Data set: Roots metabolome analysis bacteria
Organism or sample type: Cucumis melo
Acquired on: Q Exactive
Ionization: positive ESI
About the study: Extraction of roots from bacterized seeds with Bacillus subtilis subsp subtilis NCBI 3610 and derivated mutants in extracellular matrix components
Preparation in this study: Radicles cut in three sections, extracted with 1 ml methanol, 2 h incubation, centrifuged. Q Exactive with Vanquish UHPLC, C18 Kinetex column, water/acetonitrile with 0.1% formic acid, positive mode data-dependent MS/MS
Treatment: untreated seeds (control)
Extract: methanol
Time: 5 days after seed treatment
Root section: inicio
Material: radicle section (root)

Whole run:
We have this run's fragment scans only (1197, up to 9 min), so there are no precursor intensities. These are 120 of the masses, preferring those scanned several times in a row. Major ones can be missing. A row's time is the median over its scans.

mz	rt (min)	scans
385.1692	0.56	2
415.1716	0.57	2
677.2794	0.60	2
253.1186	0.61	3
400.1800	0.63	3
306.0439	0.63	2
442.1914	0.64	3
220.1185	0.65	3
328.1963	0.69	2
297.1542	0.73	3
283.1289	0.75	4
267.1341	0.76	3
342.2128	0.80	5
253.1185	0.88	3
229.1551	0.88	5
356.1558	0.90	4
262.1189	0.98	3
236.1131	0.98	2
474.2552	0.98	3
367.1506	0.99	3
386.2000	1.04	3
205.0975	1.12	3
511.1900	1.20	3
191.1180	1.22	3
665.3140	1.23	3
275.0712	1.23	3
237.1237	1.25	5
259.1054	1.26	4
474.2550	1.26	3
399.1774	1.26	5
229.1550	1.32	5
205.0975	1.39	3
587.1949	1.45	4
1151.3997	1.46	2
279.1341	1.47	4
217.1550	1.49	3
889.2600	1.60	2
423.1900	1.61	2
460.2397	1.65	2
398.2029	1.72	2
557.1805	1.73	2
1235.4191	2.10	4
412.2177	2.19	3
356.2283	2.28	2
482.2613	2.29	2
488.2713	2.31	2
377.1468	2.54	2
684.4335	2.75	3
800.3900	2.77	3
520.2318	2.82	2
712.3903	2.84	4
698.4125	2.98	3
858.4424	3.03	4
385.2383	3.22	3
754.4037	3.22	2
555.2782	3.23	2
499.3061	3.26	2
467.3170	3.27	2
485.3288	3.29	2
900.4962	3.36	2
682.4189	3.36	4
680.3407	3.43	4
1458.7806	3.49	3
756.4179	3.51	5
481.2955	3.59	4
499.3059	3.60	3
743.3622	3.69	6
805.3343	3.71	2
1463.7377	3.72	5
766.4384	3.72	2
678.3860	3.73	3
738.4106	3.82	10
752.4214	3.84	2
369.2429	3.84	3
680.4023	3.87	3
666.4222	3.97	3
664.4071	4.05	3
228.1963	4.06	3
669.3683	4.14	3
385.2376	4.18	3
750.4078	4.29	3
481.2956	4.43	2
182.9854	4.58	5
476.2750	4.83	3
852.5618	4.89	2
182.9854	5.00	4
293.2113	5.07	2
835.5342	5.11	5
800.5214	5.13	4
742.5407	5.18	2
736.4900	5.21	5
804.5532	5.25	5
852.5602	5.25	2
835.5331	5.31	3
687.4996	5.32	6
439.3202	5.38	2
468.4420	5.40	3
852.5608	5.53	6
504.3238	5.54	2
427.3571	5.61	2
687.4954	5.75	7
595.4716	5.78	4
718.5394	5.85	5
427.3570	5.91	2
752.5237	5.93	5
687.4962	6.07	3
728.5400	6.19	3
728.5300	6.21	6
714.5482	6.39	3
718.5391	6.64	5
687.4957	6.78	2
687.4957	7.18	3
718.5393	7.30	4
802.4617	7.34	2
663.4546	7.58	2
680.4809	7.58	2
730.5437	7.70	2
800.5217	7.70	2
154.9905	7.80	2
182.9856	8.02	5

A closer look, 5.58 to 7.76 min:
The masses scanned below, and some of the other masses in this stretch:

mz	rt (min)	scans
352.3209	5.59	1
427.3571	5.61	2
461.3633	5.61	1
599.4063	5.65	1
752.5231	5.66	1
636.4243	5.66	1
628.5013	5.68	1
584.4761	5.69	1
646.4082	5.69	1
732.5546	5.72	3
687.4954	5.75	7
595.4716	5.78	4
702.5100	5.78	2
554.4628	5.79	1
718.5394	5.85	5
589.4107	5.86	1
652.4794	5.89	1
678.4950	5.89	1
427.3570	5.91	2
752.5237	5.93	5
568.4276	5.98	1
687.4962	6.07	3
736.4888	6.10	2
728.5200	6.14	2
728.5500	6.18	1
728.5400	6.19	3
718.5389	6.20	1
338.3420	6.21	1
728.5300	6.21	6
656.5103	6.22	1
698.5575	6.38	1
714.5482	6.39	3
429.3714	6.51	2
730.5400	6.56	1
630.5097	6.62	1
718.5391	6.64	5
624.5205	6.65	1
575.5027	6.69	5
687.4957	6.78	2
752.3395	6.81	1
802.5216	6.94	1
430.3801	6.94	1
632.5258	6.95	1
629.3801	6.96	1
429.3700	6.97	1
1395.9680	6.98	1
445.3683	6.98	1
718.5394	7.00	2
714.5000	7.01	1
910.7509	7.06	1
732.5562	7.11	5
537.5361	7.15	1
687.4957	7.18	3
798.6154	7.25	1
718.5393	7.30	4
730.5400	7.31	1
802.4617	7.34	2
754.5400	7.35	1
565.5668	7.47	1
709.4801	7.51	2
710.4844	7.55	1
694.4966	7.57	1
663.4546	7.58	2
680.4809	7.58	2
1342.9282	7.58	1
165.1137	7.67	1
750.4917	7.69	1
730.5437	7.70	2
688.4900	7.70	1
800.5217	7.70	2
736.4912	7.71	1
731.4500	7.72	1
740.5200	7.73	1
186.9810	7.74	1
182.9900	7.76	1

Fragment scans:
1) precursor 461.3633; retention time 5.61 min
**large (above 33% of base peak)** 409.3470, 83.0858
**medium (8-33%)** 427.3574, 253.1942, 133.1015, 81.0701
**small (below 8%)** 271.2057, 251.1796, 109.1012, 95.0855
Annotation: Composition C29H49O4+; not identified further.

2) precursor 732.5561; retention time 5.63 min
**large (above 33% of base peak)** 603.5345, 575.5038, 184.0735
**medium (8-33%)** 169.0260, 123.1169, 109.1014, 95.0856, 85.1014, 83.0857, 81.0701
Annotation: Composition C40H79NO8P+; not identified further. (p = 0.91). Class: Glycerophospholipids. This scan alone may not settle the call.
Peak assignments: 81.0701 C6H9+ | 83.0857 C6H11+ | 85.1014 C6H13+ | 95.0856 C7H11+ | 109.1014 C8H13+ | 123.1169 C9H15+ | 169.0260 C4H10O5P+ | 184.0735 C5H15NO4P+ | 575.5038 C37H67O4+ | 603.5345 C39H71O4+

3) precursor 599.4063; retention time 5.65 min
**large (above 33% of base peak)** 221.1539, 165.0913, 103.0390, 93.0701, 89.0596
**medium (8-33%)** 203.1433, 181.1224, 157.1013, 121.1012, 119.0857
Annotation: Small ions: 157.1013 C12H13+, 121.1012 C9H13+, 119.0857 C9H11+, 103.0390 C4H7O3+, 93.0701 C7H9+, 89.0596 C4H9O2+. Formula: undetermined. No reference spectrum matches.

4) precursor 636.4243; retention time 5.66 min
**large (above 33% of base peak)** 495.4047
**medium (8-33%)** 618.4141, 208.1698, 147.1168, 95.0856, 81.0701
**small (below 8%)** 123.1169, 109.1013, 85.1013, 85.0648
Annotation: A weak lead: PE 27:1;O, C32H62NO9P, [M+H]+. (p = 0.71).
Peak assignments: 81.0701 C6H9+ | 85.0648 C5H9O+ | 85.1013 C6H13+ | 95.0856 C7H11+ | 109.1013 C8H13+ | 123.1169 C9H15+ | 147.1168 C11H15+ | 208.1698 C13H22NO+ | 495.4047 C30H55O5+ | 618.4141 C32H61NO8P+ (loss of H2O)

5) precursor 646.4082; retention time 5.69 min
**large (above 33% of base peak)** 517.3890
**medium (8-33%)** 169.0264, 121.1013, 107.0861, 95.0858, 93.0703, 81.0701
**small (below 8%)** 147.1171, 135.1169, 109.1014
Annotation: Small ions: 147.1171 C11H15+, 135.1169 C10H15+, 121.1013 C9H13+, 109.1014 C8H13+, 107.0861 C8H11+, 95.0858 C7H11+, 93.0703 C7H9+, 81.0701 C6H9+. Ranked ion formulas (unconfirmed): C33H61NO9P+ 0.33; C35H56N3O8+ 0.09. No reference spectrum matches.

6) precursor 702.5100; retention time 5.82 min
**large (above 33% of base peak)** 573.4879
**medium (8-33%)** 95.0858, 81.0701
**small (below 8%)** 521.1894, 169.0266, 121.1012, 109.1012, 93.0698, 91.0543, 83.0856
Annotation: [M+NH4]+ of C38H69O8P; a weak lead is CCC=CCC=CCC=CCCCCCCCC(=O)OC(COC(=O)CCCCCCCCCCCCCCC)COP(=O)(O)OC or something close to it. (p = 0.60). Class: Glycerophospholipids.
Peak assignments: 81.0701 C6H9+ | 83.0856 C6H11+ | 91.0543 C7H7+ | 93.0698 C7H9+ | 95.0858 C7H11+ | 109.1012 C8H13+ | 121.1012 C9H13+ | 169.0266 C4H10O5P+ | 573.4879 C37H65O4+

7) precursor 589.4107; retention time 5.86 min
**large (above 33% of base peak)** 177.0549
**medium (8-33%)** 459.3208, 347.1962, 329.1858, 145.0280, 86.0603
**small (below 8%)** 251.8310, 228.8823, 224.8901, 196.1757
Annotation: Tentative composition C35H57O7+. (p = 0.72).
Peak assignments: 145.0280 C9H5O2+ | 177.0549 C10H9O3+

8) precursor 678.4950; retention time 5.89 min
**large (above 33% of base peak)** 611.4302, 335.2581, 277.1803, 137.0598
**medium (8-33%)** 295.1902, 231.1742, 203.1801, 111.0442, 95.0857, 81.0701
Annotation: Ion C39H68NO8+, likely [M+NH4]+ of C39H64O8; structure open. (p = 0.81).
Peak assignments: 81.0701 C6H9+ | 95.0857 C7H11+ | 111.0442 C6H7O2+ | 137.0598 C8H9O2+ | 203.1801 C15H23+ | 231.1742 C16H23O+ | 277.1803 C17H25O3+ | 295.1902 C17H27O4+ | 335.2581 C21H35O3+ | 611.4302 C38H59O6+

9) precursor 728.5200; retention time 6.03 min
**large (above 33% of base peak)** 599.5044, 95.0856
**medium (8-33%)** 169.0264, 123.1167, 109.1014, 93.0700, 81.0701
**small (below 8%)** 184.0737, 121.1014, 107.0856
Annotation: Ion C40H75NO8P+, likely [M+NH4]+ of C40H71O8P; structure open. (p = 0.85).
Peak assignments: 81.0701 C6H9+ | 93.0700 C7H9+ | 95.0856 C7H11+ | 107.0856 C8H11+ | 109.1014 C8H13+ | 121.1014 C9H13+ | 123.1167 C9H15+ | 169.0264 C4H10O5P+ | 184.0737 C5H15NO4P+ | 599.5044 C39H67O4+

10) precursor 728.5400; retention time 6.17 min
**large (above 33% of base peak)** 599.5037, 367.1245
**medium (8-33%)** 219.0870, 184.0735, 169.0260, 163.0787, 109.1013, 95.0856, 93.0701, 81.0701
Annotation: Small ions: 109.1013 C8H13+, 95.0856 C7H11+, 93.0701 C7H9+, 81.0701 C6H9+. Formula: undetermined. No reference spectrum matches.

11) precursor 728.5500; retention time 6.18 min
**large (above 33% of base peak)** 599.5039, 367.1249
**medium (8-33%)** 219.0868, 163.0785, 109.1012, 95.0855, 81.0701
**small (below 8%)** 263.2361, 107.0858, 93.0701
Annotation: Small ions: 109.1012 C8H13+, 107.0858 C8H11+, 95.0855 C7H11+, 93.0701 C7H9+, 81.0701 C6H9+. Formula: undetermined. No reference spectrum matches.

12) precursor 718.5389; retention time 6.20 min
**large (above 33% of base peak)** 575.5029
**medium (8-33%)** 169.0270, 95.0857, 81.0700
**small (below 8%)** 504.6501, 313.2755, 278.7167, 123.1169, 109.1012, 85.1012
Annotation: [M+NH4]+ of C39H73O8P; a weak lead is 1-palmitoyl-2-linoleoyl-glycero-3-phosphoethanol, CCCCCC=CCC=CCCCCCCCC(=O)OC(COC(=O)CCCCCCCCCCCCCCC)COP(=O)(O)OCC or something close to it. (p = 0.65). Class: Glycerophospholipids.
Peak assignments: 81.0700 C6H9+ | 85.1012 C6H13+ | 95.0857 C7H11+ | 109.1012 C8H13+ | 123.1169 C9H15+ | 169.0270 C4H10O5P+ | 575.5029 C37H67O4+

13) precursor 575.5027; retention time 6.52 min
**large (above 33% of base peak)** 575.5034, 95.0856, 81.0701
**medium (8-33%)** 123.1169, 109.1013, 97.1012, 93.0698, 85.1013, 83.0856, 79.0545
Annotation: Ranked ion formulas (unconfirmed): C37H67O4+ 0.68. Under C37H67O4+: assigned product ions: 123.1169 C9H15+, 109.1013 C8H13+, 97.1012 C7H13+, 95.0856 C7H11+, 93.0698 C7H9+, 85.1013 C6H13+, 83.0856 C6H11+, 81.0701 C6H9+, 79.0545 C6H7+. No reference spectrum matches.

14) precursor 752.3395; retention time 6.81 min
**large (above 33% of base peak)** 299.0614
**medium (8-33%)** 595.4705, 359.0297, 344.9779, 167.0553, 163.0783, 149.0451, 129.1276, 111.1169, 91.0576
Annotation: Likely siloxane background ion. (p = 0.95)

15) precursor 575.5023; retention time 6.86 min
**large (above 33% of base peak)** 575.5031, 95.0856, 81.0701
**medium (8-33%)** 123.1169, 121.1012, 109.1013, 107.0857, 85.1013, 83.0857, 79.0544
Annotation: Tentative composition C37H67O4+. The call may need more than this one scan. (p = 0.71).
Peak assignments: 79.0544 C6H7+ | 81.0701 C6H9+ | 83.0857 C6H11+ | 85.1013 C6H13+ | 95.0856 C7H11+ | 107.0857 C8H11+ | 109.1013 C8H13+ | 121.1012 C9H13+ | 123.1169 C9H15+ | 575.5031 C37H67O4+ (precursor)

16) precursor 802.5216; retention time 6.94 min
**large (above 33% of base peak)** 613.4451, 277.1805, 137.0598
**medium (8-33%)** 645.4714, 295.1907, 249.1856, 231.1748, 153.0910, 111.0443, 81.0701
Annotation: Small ions: 111.0443 C6H7O2+, 81.0701 C6H9+. Formula: undetermined. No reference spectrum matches.

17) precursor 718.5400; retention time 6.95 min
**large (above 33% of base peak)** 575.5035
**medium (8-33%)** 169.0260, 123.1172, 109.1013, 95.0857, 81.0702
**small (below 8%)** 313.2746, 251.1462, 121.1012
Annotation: [M+NH4]+ of C39H73O8P; a weak lead is 1-palmitoyl-2-linoleoyl-glycero-3-phosphoethanol, CCCCCC=CCC=CCCCCCCCC(=O)OC(COC(=O)CCCCCCCCCCCCCCC)COP(=O)(O)OCC or something close to it. (p = 0.65). Class: Glycerophospholipids.
Peak assignments: 81.0702 C6H9+ | 95.0857 C7H11+ | 109.1013 C8H13+ | 123.1172 C9H15+ | 169.0260 C4H10O5P+ | 313.2746 C19H37O3+ | 575.5035 C37H67O4+

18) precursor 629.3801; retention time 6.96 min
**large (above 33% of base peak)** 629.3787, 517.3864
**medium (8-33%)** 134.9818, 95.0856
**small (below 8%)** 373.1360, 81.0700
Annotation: Ranked ion formulas (unconfirmed): C31H59NaO9P+ 0.55. If right, neutral C31H59O9P, [M+Na]+. Under C31H59NaO9P+: fragments: 517.3864 C30H54NaO5+, 134.9818 CH5NaO4P+, 95.0856 C7H11+, 81.0700 C6H9+. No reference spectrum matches.

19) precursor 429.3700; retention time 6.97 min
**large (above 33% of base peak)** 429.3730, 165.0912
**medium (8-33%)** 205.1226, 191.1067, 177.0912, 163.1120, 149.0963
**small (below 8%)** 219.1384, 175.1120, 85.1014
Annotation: Small ions: 163.1120 C11H15O+, 149.0963 C10H13O+, 85.1014 C6H13+. Ranked ion formulas (unconfirmed): C24H49N2O4+ 0.48. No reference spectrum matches.

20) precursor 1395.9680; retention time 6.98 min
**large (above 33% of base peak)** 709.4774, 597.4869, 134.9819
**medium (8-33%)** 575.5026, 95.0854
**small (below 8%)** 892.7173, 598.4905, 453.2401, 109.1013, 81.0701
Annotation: Composition C76H142NaO16P2+; not identified further. This ion alone may not settle the call. Some main peaks are unassigned, so the spectrum may be mixed.

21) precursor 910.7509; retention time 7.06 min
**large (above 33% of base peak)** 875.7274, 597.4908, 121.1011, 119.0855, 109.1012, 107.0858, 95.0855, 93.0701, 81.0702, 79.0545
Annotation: Ion C57H100NO7+, likely [M+NH4]+ of C57H96O7; structure open. (p = 0.88).
Peak assignments: 79.0545 C6H7+ | 81.0702 C6H9+ | 93.0701 C7H9+ | 95.0855 C7H11+ | 107.0858 C8H11+ | 109.1012 C8H13+ | 119.0855 C9H11+ | 121.1011 C9H13+ | 597.4908 C39H65O4+

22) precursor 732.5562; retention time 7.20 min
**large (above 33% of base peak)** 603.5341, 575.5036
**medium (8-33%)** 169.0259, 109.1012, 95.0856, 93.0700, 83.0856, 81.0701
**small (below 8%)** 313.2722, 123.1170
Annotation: Ion C40H79NO8P+, likely [M+NH4]+ of C40H75O8P; structure open. (p = 0.98). Class: Glycerophospholipids.
Peak assignments: 81.0701 C6H9+ | 83.0856 C6H11+ | 93.0700 C7H9+ | 95.0856 C7H11+ | 109.1012 C8H13+ | 123.1170 C9H15+ | 169.0259 C4H10O5P+ | 575.5036 C37H67O4+ | 603.5341 C39H71O4+

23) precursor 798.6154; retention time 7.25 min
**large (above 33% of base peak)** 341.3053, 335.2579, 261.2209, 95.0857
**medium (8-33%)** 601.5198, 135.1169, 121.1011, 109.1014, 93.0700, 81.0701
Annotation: Small ions: 135.1169 C10H15+, 121.1011 C9H13+, 109.1014 C8H13+, 95.0857 C7H11+, 93.0700 C7H9+, 81.0701 C6H9+. Formula: undetermined. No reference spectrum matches.

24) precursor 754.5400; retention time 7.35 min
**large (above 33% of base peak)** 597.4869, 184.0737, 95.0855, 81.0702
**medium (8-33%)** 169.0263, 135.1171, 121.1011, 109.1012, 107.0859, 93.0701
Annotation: Tentative composition C42H77NO8P+. (p = 0.82).
Peak assignments: 81.0702 C6H9+ | 93.0701 C7H9+ | 95.0855 C7H11+ | 107.0859 C8H11+ | 109.1012 C8H13+ | 121.1011 C9H13+ | 135.1171 C10H15+ | 169.0263 C4H10O5P+ | 184.0737 C5H15NO4P+

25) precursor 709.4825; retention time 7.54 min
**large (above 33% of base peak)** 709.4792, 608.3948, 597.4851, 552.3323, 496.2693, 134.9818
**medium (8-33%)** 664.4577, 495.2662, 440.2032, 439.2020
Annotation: Ion C38H71NaO8P+, likely [M+Na]+ of C38H71O8P; structure open. (p = 0.92). Class: Glycerophospholipids.
Peak assignments: 134.9818 CH5NaO4P+ | 709.4792 C38H71NaO8P+ (precursor)

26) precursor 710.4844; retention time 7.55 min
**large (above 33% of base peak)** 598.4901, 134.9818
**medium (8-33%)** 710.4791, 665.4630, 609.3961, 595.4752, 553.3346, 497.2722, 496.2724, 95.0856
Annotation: Tentative composition C38H71NaO8P+. The selected precursor is its M+1 isotope peak.

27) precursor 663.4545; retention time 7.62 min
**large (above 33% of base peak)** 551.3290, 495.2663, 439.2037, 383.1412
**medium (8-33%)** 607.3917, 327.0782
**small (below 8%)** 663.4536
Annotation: C42H63O4P, seen as [M+H]+. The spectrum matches Tris(2,4-di-tert-butylphenyl)phosphate, CC(C)(C)c1ccc(OP(=O)(Oc2ccc(C(C)(C)C)cc2C(C)(C)C)Oc2ccc(C(C)(C)C)cc2C(C)(C)C)c(C(C)(C)C)c1 (MSI level 2). A positional isomer or stereoisomer could give the same spectrum. Belongs to Organic acids and derivatives / Organic phosphoric acids and derivatives.
Peak assignments: 383.1412 C22H24O4P+ | 439.2037 C26H32O4P+ | 495.2663 C30H40O4P+ | 551.3290 C34H48O4P+ | 607.3917 C38H56O4P+ (loss of C4H8) | 663.4536 C42H64O4P+ (precursor)

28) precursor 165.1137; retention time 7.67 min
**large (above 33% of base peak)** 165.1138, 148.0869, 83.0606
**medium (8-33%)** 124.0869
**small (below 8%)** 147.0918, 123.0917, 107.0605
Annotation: Composition C8H13N4+; not identified further. (p = 1.00).
Peak assignments: 83.0606 C4H7N2+ (loss of C4H6N2) | 107.0605 C6H7N2+ (loss of C2H6N2) | 123.0917 C7H11N2+ (loss of CH2N2) | 124.0869 C6H10N3+ (loss of C2H3N) | 148.0869 C8H10N3+ (loss of NH3) | 165.1138 C8H13N4+ (precursor)

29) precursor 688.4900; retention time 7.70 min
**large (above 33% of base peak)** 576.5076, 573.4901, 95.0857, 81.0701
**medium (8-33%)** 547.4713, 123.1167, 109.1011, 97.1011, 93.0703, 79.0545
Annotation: Composition C37H71NO8P+; not identified further. (p = 0.98). Class: Glycerophospholipids.
Peak assignments: 79.0545 C6H7+ | 81.0701 C6H9+ | 93.0703 C7H9+ | 95.0857 C7H11+ | 97.1011 C7H13+ | 109.1011 C8H13+ | 123.1167 C9H15+ | 547.4713 C35H63O4+

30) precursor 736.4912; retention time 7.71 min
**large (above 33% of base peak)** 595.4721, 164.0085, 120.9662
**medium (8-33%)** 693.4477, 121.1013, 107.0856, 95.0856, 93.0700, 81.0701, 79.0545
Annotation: Composition C41H71NO8P+; not identified further. (p = 1.00). Class: Glycerophospholipids.
Peak assignments: 79.0545 C6H7+ | 81.0701 C6H9+ | 93.0700 C7H9+ | 95.0856 C7H11+ | 107.0856 C8H11+ | 121.1013 C9H13+ | 595.4721 C39H63O4+ | 693.4477 C39H66O8P+ (loss of C2H5N)

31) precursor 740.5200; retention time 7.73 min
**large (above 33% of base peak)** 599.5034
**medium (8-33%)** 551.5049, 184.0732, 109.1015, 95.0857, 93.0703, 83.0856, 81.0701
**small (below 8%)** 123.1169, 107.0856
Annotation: Level 4: C41H75NO8P+.
Peak assignments: 81.0701 C6H9+ | 83.0856 C6H11+ | 93.0703 C7H9+ | 95.0857 C7H11+ | 107.0856 C8H11+ | 109.1015 C8H13+ | 123.1169 C9H15+ | 184.0732 C5H15NO4P+ | 551.5049 C35H67O4+ | 599.5034 C39H67O4+

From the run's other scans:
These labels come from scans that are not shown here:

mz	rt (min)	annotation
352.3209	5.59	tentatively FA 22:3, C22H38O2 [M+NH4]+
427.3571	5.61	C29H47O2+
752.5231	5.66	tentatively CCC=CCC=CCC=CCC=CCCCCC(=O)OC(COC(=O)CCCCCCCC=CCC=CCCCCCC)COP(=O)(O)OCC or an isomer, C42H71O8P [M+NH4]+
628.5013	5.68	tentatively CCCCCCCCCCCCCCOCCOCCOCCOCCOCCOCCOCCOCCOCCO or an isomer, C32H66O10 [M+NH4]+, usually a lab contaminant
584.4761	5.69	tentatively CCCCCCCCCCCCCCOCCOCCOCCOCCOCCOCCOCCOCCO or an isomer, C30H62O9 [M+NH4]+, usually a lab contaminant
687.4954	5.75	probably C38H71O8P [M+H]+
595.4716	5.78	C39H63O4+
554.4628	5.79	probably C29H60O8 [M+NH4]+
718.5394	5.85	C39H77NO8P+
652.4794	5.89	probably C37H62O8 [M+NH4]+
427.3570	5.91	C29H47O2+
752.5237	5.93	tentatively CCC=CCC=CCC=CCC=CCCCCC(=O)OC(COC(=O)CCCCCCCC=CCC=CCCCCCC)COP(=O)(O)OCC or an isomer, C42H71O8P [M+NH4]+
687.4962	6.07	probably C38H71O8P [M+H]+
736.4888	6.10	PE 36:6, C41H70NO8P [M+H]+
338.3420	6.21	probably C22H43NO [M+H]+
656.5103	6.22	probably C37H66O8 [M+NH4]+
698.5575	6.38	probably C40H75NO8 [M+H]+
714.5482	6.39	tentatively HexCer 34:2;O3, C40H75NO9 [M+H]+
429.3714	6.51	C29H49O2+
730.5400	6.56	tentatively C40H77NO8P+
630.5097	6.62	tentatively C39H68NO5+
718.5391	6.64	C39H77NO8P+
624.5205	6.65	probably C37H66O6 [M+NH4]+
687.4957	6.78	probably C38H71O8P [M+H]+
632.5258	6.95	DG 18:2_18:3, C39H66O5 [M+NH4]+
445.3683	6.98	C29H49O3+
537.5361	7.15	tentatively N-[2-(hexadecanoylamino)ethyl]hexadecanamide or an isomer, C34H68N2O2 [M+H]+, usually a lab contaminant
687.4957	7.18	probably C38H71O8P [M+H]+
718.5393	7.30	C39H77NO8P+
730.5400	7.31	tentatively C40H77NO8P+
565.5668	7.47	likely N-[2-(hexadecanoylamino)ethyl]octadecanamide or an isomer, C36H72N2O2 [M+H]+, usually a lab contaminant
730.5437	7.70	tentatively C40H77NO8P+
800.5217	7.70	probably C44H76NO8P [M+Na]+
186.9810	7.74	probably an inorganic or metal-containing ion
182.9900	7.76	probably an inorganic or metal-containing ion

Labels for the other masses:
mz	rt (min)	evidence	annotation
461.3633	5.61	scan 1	probably C29H49O4+
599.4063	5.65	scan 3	unlabelled
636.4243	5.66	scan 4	tentatively PE 27:1;O, C32H62NO9P [M+H]+
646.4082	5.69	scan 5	unlabelled
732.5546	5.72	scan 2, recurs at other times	probably C40H79NO8P+ (perhaps background, or a peak's tail)
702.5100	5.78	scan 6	tentatively CCC=CCC=CCC=CCCCCCCCC(=O)OC(COC(=O)CCCCCCCCCCCCCCC)COP(=O)(O)OC or an isomer, C38H69O8P [M+NH4]+
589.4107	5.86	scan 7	tentatively C35H57O7+
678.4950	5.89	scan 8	probably C39H64O8 [M+NH4]+
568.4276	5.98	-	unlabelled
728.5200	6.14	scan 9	probably C40H71O8P [M+NH4]+
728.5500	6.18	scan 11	unlabelled
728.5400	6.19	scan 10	unlabelled
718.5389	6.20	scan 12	tentatively 1-palmitoyl-2-linoleoyl-glycero-3-phosphoethanol or an isomer, C39H73O8P [M+NH4]+
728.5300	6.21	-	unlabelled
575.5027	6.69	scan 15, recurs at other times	tentatively C37H67O4+ (perhaps background, or a peak's tail)
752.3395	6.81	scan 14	probably a siloxane background ion
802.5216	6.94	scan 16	unlabelled
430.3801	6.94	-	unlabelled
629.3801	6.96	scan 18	unlabelled
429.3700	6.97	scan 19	unlabelled
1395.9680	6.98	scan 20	probably C76H142NaO16P2+ (the spectrum may be mixed)
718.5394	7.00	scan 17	tentatively 1-palmitoyl-2-linoleoyl-glycero-3-phosphoethanol or an isomer, C39H73O8P [M+NH4]+
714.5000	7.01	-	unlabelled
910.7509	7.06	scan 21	probably C57H96O7 [M+NH4]+
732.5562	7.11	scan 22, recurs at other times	probably C40H75O8P [M+NH4]+ (perhaps background, or a peak's tail)
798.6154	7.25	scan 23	unlabelled
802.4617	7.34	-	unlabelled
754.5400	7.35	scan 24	tentatively C42H77NO8P+
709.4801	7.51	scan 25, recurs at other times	probably C38H71O8P [M+Na]+ (perhaps background, or a peak's tail)
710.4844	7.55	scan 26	perhaps an isotope peak of C38H71NaO8P+
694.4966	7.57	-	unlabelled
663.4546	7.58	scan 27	putatively Tris(2,4-di-tert-butylphenyl)phosphate, C42H63O4P [M+H]+, usually a lab contaminant
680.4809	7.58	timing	probably [M+NH4]+ of the molecule that gives 663.4546 (putatively Tris(2,4-di-tert-butylphenyl)phosphate), usually a lab contaminant
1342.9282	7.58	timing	probably [2M+NH4]+ of the molecule that gives 663.4546 (putatively Tris(2,4-di-tert-butylphenyl)phosphate), usually a lab contaminant
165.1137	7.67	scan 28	C8H13N4+
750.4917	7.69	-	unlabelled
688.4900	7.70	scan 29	C37H71NO8P+
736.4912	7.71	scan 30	C41H71NO8P+
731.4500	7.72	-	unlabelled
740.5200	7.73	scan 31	C41H75NO8P+

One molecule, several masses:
- At 7.58 min, 3 masses probably come from one molecule, putatively Tris(2,4-di-tert-butylphenyl)phosphate (C42H63O4P), usually a lab contaminant: 663.4546 [M+H]+, 680.4809 [M+NH4]+ and 1342.9282 [2M+NH4]+.